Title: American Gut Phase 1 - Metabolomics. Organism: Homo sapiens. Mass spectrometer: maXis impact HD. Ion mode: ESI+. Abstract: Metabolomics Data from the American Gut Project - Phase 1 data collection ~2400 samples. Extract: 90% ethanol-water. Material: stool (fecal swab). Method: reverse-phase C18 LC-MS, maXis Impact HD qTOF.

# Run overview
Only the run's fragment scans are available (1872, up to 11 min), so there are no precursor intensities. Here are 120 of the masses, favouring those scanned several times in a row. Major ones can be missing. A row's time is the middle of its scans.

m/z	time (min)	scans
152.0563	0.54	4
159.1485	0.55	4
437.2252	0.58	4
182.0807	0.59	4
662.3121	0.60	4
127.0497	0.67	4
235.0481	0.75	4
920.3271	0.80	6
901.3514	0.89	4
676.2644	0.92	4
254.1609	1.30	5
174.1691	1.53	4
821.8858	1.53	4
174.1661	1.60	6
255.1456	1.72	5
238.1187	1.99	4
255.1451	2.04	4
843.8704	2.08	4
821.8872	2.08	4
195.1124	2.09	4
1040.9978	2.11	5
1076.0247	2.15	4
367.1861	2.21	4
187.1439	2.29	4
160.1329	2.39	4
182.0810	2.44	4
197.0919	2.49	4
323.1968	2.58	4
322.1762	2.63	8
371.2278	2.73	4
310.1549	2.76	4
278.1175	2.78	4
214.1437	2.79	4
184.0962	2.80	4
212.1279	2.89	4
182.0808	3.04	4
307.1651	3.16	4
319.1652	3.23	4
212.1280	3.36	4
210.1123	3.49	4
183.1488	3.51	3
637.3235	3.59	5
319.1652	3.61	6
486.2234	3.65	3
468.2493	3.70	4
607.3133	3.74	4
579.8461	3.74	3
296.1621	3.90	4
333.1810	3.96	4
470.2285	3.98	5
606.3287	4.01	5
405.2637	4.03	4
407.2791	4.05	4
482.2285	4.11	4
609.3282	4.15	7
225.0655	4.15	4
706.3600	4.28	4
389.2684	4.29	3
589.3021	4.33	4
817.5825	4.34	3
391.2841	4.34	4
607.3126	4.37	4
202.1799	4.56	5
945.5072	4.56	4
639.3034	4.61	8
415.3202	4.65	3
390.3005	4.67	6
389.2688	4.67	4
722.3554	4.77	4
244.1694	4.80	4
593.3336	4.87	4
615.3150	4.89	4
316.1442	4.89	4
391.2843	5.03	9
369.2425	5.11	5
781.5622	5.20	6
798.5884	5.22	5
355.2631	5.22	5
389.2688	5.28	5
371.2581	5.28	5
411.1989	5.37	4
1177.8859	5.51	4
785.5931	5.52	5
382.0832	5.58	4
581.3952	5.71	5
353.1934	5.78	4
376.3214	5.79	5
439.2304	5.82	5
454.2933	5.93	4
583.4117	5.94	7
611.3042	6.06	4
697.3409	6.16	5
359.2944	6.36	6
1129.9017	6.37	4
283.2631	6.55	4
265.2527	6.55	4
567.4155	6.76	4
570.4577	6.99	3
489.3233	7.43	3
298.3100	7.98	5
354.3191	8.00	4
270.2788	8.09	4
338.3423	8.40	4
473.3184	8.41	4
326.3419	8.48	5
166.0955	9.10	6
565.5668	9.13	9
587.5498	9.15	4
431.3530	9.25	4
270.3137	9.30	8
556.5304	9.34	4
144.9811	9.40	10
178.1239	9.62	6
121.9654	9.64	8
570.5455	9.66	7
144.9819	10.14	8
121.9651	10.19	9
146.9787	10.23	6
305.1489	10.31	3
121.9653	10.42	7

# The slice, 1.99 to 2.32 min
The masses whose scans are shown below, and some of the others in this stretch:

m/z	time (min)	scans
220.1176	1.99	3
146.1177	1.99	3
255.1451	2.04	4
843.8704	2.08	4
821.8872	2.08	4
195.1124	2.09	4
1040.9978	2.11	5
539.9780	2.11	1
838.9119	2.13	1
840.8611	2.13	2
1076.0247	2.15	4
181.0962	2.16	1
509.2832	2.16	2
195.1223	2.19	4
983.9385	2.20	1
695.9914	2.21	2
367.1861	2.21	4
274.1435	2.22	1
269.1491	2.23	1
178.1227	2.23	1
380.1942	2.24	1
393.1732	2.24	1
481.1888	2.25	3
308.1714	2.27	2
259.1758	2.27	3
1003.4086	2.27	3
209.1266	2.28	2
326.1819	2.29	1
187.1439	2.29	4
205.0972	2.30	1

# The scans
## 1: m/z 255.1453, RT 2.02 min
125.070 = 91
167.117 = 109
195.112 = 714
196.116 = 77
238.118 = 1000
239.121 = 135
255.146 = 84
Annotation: C11H19N4O3+; most likely C11H18N4O3 as [M+H]+. No structure assigned.
Structure candidates for C11H18N4O3 [M+H]+, most likely first:
  NC(=O)NCCCC1NC(=O)C2CCCN2C1=O (in silico) 0.22
  none of these 0.78
Peak formulas, by exact mass:
  255.146 C11H19N4O3+ (precursor)
  238.118 C11H16N3O3+ (loss of NH3)
  195.112 C10H15N2O2+ (loss of CH4N2O)
  167.117 C9H15N2O+ (loss of C2H4N2O2)
  125.070 C6H9N2O+

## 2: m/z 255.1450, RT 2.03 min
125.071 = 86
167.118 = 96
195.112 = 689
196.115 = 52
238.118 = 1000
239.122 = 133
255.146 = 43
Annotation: C11H19N4O3+; most likely C11H18N4O3 as [M+H]+. No structure assigned.
Structure candidates for C11H18N4O3 [M+H]+, most likely first:
  NC(=O)NCCCC1NC(=O)C2CCCN2C1=O (in silico) 0.22
  none of these 0.78
Peak formulas, by exact mass:
  255.146 C11H19N4O3+ (precursor)
  238.118 C11H16N3O3+ (loss of NH3)
  195.112 C10H15N2O2+ (loss of CH4N2O)
  167.118 C9H15N2O+ (loss of C2H4N2O2)
  125.071 C6H9N2O+

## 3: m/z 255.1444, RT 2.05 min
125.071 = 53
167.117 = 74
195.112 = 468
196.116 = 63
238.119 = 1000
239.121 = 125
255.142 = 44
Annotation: C11H19N4O3+; most likely C11H18N4O3 as [M+H]+. No structure assigned.
Structure candidates for C11H18N4O3 [M+H]+, most likely first:
  NC(=O)NCCCC1NC(=O)C2CCCN2C1=O (in silico) 0.22
  none of these 0.78
Peak formulas, by exact mass:
  255.142 C11H19N4O3+ (precursor)
  238.119 C11H16N3O3+ (loss of NH3)
  195.112 C10H15N2O2+ (loss of CH4N2O)
  167.117 C9H15N2O+ (loss of C2H4N2O2)
  125.071 C6H9N2O+

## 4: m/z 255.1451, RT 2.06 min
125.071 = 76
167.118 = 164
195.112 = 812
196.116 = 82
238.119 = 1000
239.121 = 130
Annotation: Ion formula C11H19N4O3+; adduct and structure open.
Peak formulas, by exact mass:
  238.119 C11H16N3O3+ (loss of NH3)
  195.112 C10H15N2O2+ (loss of CH4N2O)
  167.118 C9H15N2O+ (loss of C2H4N2O2)
  125.071 C6H9N2O+

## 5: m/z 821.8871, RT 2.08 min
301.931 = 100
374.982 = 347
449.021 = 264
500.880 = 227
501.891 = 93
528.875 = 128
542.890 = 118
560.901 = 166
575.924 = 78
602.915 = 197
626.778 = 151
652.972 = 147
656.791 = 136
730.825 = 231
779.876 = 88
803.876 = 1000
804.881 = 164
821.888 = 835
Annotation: Formula C19H26I3N3O9, ion [M+H]+. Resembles Iohexol (CC(=O)N(CC(O)CO)c1c(I)c(C(=O)NCC(O)CO)c(I)c(C(=O)NCC(O)CO)c1I) but not peak for peak; possibly an isomer.

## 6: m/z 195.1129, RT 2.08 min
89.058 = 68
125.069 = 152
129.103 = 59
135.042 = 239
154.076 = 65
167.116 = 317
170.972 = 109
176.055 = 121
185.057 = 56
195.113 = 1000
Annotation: Tentative composition C10H15N2O2+.

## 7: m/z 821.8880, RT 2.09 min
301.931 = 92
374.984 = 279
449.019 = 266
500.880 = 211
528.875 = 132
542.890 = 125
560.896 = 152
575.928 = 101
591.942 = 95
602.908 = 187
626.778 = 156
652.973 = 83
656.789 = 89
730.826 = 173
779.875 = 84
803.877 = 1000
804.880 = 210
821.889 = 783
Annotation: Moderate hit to Iohexol, CC(=O)N(CC(O)CO)c1c(I)c(C(=O)NCC(O)CO)c(I)c(C(=O)NCC(O)CO)c1I; C19H26I3N3O9 as [M+H]+. The formula is firmer than the structure.

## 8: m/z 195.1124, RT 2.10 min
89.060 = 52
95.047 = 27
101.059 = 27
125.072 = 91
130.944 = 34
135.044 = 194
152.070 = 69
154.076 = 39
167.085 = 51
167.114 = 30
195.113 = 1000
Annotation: C10H15N2O2+; most likely C10H14N2O2 as [M+H]+. No structure assigned.
Peak formulas, by exact mass:
  195.113 C10H15N2O2+ (precursor)
  152.070 C8H10NO2+ (loss of C2H5N)
  135.044 C8H7O2+ (loss of C2H8N2)
  101.059 C5H9O2+ (loss of C5H6N2)

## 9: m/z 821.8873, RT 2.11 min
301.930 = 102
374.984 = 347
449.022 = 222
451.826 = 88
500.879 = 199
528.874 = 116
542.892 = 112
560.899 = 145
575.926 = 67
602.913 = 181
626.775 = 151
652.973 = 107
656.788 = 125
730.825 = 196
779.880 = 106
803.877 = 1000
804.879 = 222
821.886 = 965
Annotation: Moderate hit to Iohexol, C(=O)(NCC(O)CO)c1c(I)c(C(=O)NCC(O)CO)c(I)c(N(CC(O)CO)C(C)=O)c1I; C19H26I3N3O9 as [M+H]+. The formula is firmer than the structure.

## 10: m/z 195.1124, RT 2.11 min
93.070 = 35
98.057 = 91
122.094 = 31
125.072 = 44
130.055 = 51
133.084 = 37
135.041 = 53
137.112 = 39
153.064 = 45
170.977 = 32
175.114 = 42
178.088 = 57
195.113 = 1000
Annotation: Tentative composition C10H15N2O2+. This scan alone may not settle the call.

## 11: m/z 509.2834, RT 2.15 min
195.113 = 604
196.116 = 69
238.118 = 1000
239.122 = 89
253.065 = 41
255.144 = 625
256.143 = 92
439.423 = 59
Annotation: Ion formula C22H37N8O6+; adduct and structure open.
Peak formulas, by exact mass:
  256.143 C15H18N3O+
  255.144 C11H19N4O3+
  238.118 C11H16N3O3+
  195.113 C10H15N2O2+

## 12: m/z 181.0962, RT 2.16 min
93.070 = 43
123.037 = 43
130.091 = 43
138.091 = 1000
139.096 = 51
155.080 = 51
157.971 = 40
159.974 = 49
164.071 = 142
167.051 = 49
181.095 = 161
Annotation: Tentative formulas, best first: C9H13N2O2+ 0.56. The first would be C9H12N2O2 as [M+H]+. Under C9H13N2O2+: assigned product ions: 164.071 C9H10NO2+, 138.091 C8H12NO+, 93.070 C7H9+. Mass differences fit HNCO to 138.091.

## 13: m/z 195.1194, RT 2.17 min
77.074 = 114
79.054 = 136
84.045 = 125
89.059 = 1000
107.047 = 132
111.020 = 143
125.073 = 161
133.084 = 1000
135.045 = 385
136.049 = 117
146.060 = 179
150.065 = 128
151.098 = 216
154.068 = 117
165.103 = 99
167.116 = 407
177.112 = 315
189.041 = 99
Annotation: Low-mass fragments fit 79.054 C6H7+.

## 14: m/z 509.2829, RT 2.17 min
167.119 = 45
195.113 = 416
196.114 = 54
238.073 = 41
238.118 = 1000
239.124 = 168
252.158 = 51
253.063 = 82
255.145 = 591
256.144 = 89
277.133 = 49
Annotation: Ion formula C22H37N8O6+; adduct and structure open.
Peak formulas, by exact mass:
  277.133 C18H17N2O+
  256.144 C15H18N3O+
  255.145 C11H19N4O3+
  252.158 C14H22NO3+
  238.118 C11H16N3O3+
  238.073 C12H8N5O+

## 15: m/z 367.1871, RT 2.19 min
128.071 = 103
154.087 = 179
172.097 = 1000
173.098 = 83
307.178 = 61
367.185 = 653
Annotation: C18H27N2O6+; most likely C18H26N2O6 as [M+H]+. No structure assigned. This scan alone may not settle the call.
Peak formulas, by exact mass:
  367.185 C18H27N2O6+ (precursor)
  172.097 C8H14NO3+
  128.071 C6H10NO2+

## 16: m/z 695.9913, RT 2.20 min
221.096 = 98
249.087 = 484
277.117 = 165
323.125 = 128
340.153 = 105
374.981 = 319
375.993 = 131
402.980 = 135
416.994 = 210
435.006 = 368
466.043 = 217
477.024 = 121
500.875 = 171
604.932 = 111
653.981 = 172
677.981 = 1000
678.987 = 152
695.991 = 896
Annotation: Mass differences fit H2O to 677.981, C2H2O to 653.981.

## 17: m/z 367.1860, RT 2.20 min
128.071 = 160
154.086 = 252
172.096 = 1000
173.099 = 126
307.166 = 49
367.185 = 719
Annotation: Tentative composition C18H27N2O6+.
Peak formulas, by exact mass:
  367.185 C18H27N2O6+ (precursor)
  172.096 C8H14NO3+
  154.086 C8H12NO2+
  128.071 C6H10NO2+

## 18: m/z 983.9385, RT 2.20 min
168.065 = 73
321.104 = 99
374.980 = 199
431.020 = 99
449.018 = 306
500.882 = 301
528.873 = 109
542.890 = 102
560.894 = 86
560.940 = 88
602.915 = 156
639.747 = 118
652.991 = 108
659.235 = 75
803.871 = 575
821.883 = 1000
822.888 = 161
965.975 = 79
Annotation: Mass differences fit C6H10O5 to 821.883, C6H12O6 to 803.871.

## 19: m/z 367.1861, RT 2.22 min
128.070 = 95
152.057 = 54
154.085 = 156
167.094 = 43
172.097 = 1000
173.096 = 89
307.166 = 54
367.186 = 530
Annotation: C18H27N2O6+; most likely C18H26N2O6 as [M+H]+. No structure assigned.
Peak formulas, by exact mass:
  367.186 C18H27N2O6+ (precursor)
  173.096 C12H13O+
  172.097 C8H14NO3+
  154.085 C8H12NO2+
  128.070 C6H10NO2+

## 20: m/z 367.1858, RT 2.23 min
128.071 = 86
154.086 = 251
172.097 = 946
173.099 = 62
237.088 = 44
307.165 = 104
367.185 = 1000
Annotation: C18H27N2O6+; most likely C18H26N2O6 as [M+H]+. No structure assigned.
Peak formulas, by exact mass:
  367.185 C18H27N2O6+ (precursor)
  307.165 C16H23N2O4+ (loss of C2H4O2)
  172.097 C8H14NO3+
  154.086 C8H12NO2+
  128.071 C6H10NO2+

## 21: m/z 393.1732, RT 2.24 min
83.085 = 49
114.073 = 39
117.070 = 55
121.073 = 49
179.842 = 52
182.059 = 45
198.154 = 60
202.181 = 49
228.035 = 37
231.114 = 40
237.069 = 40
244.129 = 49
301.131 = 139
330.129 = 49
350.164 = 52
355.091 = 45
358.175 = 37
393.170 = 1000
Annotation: Low-mass fragments fit 117.070 C9H9+, 83.085 C6H11+.

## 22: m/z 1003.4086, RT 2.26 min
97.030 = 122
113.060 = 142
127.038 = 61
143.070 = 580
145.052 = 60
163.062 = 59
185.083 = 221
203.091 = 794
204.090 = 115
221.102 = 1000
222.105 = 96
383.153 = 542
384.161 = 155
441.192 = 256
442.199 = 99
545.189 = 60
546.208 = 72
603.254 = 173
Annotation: Low-mass fragments fit 143.070 C7H11O3+, 113.060 C6H9O2+.

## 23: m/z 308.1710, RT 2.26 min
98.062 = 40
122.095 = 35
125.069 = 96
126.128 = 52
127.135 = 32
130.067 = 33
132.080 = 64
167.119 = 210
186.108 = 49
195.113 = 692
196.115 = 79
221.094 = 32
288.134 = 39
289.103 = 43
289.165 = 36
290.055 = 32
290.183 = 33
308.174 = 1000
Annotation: Low-mass fragments fit 132.080 C9H10N+, 126.128 C8H16N+.

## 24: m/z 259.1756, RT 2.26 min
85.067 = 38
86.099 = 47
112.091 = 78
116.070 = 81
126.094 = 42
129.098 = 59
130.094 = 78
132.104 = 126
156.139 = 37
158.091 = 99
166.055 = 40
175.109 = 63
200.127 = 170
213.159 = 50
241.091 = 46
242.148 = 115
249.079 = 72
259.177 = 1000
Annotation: C11H23N4O3+; most likely C11H22N4O3 as [M+H]+. No structure assigned.

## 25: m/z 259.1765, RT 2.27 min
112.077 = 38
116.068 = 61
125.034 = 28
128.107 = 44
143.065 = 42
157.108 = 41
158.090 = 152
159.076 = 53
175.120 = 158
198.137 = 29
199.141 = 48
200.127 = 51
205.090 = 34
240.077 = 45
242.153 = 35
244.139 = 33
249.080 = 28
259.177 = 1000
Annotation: Tentative composition C11H23N4O3+.

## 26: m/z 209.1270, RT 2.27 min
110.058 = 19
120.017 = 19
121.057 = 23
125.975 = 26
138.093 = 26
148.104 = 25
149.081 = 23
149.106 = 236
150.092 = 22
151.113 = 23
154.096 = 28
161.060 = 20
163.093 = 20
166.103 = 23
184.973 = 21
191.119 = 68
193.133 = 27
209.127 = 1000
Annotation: Mass differences fit C2H4O2 to 149.106. Low-mass fragments fit 149.106 C9H13N2+.

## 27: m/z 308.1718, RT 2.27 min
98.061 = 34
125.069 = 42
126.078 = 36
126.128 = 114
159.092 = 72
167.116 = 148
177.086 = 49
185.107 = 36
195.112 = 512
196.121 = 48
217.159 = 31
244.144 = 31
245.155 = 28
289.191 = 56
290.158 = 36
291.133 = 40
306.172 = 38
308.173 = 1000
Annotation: C14H22N5O3+; most likely C14H21N5O3 as [M+H]+. No structure assigned. This scan alone may not settle the call.
Peak formulas, by exact mass:
  308.173 C14H22N5O3+ (precursor)
  195.112 C10H15N2O2+
  185.107 C12H13N2+
  167.116 C7H13N5+•
  159.092 C10H11N2+
  126.128 C8H16N+
  98.061 C5H8NO+

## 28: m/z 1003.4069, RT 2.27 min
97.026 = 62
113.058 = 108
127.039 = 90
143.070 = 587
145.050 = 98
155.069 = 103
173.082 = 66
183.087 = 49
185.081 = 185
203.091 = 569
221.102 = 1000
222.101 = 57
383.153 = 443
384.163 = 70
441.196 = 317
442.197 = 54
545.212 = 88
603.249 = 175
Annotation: Low-mass fragments fit 143.070 C7H11O3+, 127.039 C6H7O3+.

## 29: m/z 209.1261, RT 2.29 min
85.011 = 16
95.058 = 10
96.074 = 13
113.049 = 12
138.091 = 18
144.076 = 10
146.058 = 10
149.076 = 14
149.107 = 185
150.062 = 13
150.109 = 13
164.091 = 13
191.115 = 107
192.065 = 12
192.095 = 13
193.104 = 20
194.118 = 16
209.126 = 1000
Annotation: Tentative composition C9H18N2NaO2+.
Peak formulas, by exact mass:
  209.126 C9H18N2NaO2+ (precursor)
  191.115 C9H16N2NaO+ (loss of H2O)
  149.107 C9H13N2+
  138.091 C8H12NO+
  95.058 C3H8N2Na+

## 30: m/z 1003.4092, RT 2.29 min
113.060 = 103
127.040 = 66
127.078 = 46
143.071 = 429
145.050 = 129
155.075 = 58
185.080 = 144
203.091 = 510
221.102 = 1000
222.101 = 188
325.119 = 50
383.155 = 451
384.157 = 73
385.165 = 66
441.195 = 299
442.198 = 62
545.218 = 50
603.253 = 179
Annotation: Low-mass fragments fit 143.071 C7H11O3+, 113.060 C6H9O2+.

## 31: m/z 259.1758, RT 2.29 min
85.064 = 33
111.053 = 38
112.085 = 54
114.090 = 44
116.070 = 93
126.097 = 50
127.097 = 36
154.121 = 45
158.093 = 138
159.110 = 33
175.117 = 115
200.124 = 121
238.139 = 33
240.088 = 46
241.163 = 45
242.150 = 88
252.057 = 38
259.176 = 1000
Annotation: C11H23N4O3+; most likely C11H22N4O3 as [M+H]+. No structure assigned.

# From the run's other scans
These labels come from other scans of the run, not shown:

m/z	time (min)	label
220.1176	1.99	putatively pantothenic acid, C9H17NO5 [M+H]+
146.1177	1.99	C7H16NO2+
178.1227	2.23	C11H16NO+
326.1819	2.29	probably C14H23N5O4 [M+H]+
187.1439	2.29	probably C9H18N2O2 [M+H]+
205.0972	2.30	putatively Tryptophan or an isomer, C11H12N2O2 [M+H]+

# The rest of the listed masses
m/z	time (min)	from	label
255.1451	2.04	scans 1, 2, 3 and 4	probably C11H18N4O3 [M+H]+
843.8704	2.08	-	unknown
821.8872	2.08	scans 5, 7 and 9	tentatively Iohexol or an isomer, C19H26I3N3O9 [M+H]+
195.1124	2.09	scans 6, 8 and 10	probably C10H14N2O2 [M+H]+
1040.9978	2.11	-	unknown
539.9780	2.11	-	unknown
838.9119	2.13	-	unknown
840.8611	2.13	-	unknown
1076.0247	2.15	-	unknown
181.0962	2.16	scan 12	unknown
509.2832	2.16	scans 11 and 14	C22H37N8O6+
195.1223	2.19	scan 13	unknown
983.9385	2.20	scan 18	unknown
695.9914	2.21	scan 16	unknown
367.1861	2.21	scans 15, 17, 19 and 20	probably C18H26N2O6 [M+H]+
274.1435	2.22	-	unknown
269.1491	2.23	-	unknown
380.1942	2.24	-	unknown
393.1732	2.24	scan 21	unknown
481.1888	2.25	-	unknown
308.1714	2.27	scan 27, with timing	probably [M+H-H2O]+ of the molecule that gives 326.1819 (C14H23N5O4)
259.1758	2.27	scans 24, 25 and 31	probably C11H22N4O3 [M+H]+
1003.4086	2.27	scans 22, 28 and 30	unknown
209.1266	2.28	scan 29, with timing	probably [M+Na]+ of the molecule that gives 187.1439 (C9H18N2O2)

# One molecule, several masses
- At 2.29 min, 2 masses probably come from one molecule, C14H23N5O4: 326.1819 [M+H]+ and 308.1714 [M+H-H2O]+.
- At 2.29 min, 2 masses probably come from one molecule, C9H18N2O2: 187.1439 [M+H]+ and 209.1266 [M+Na]+.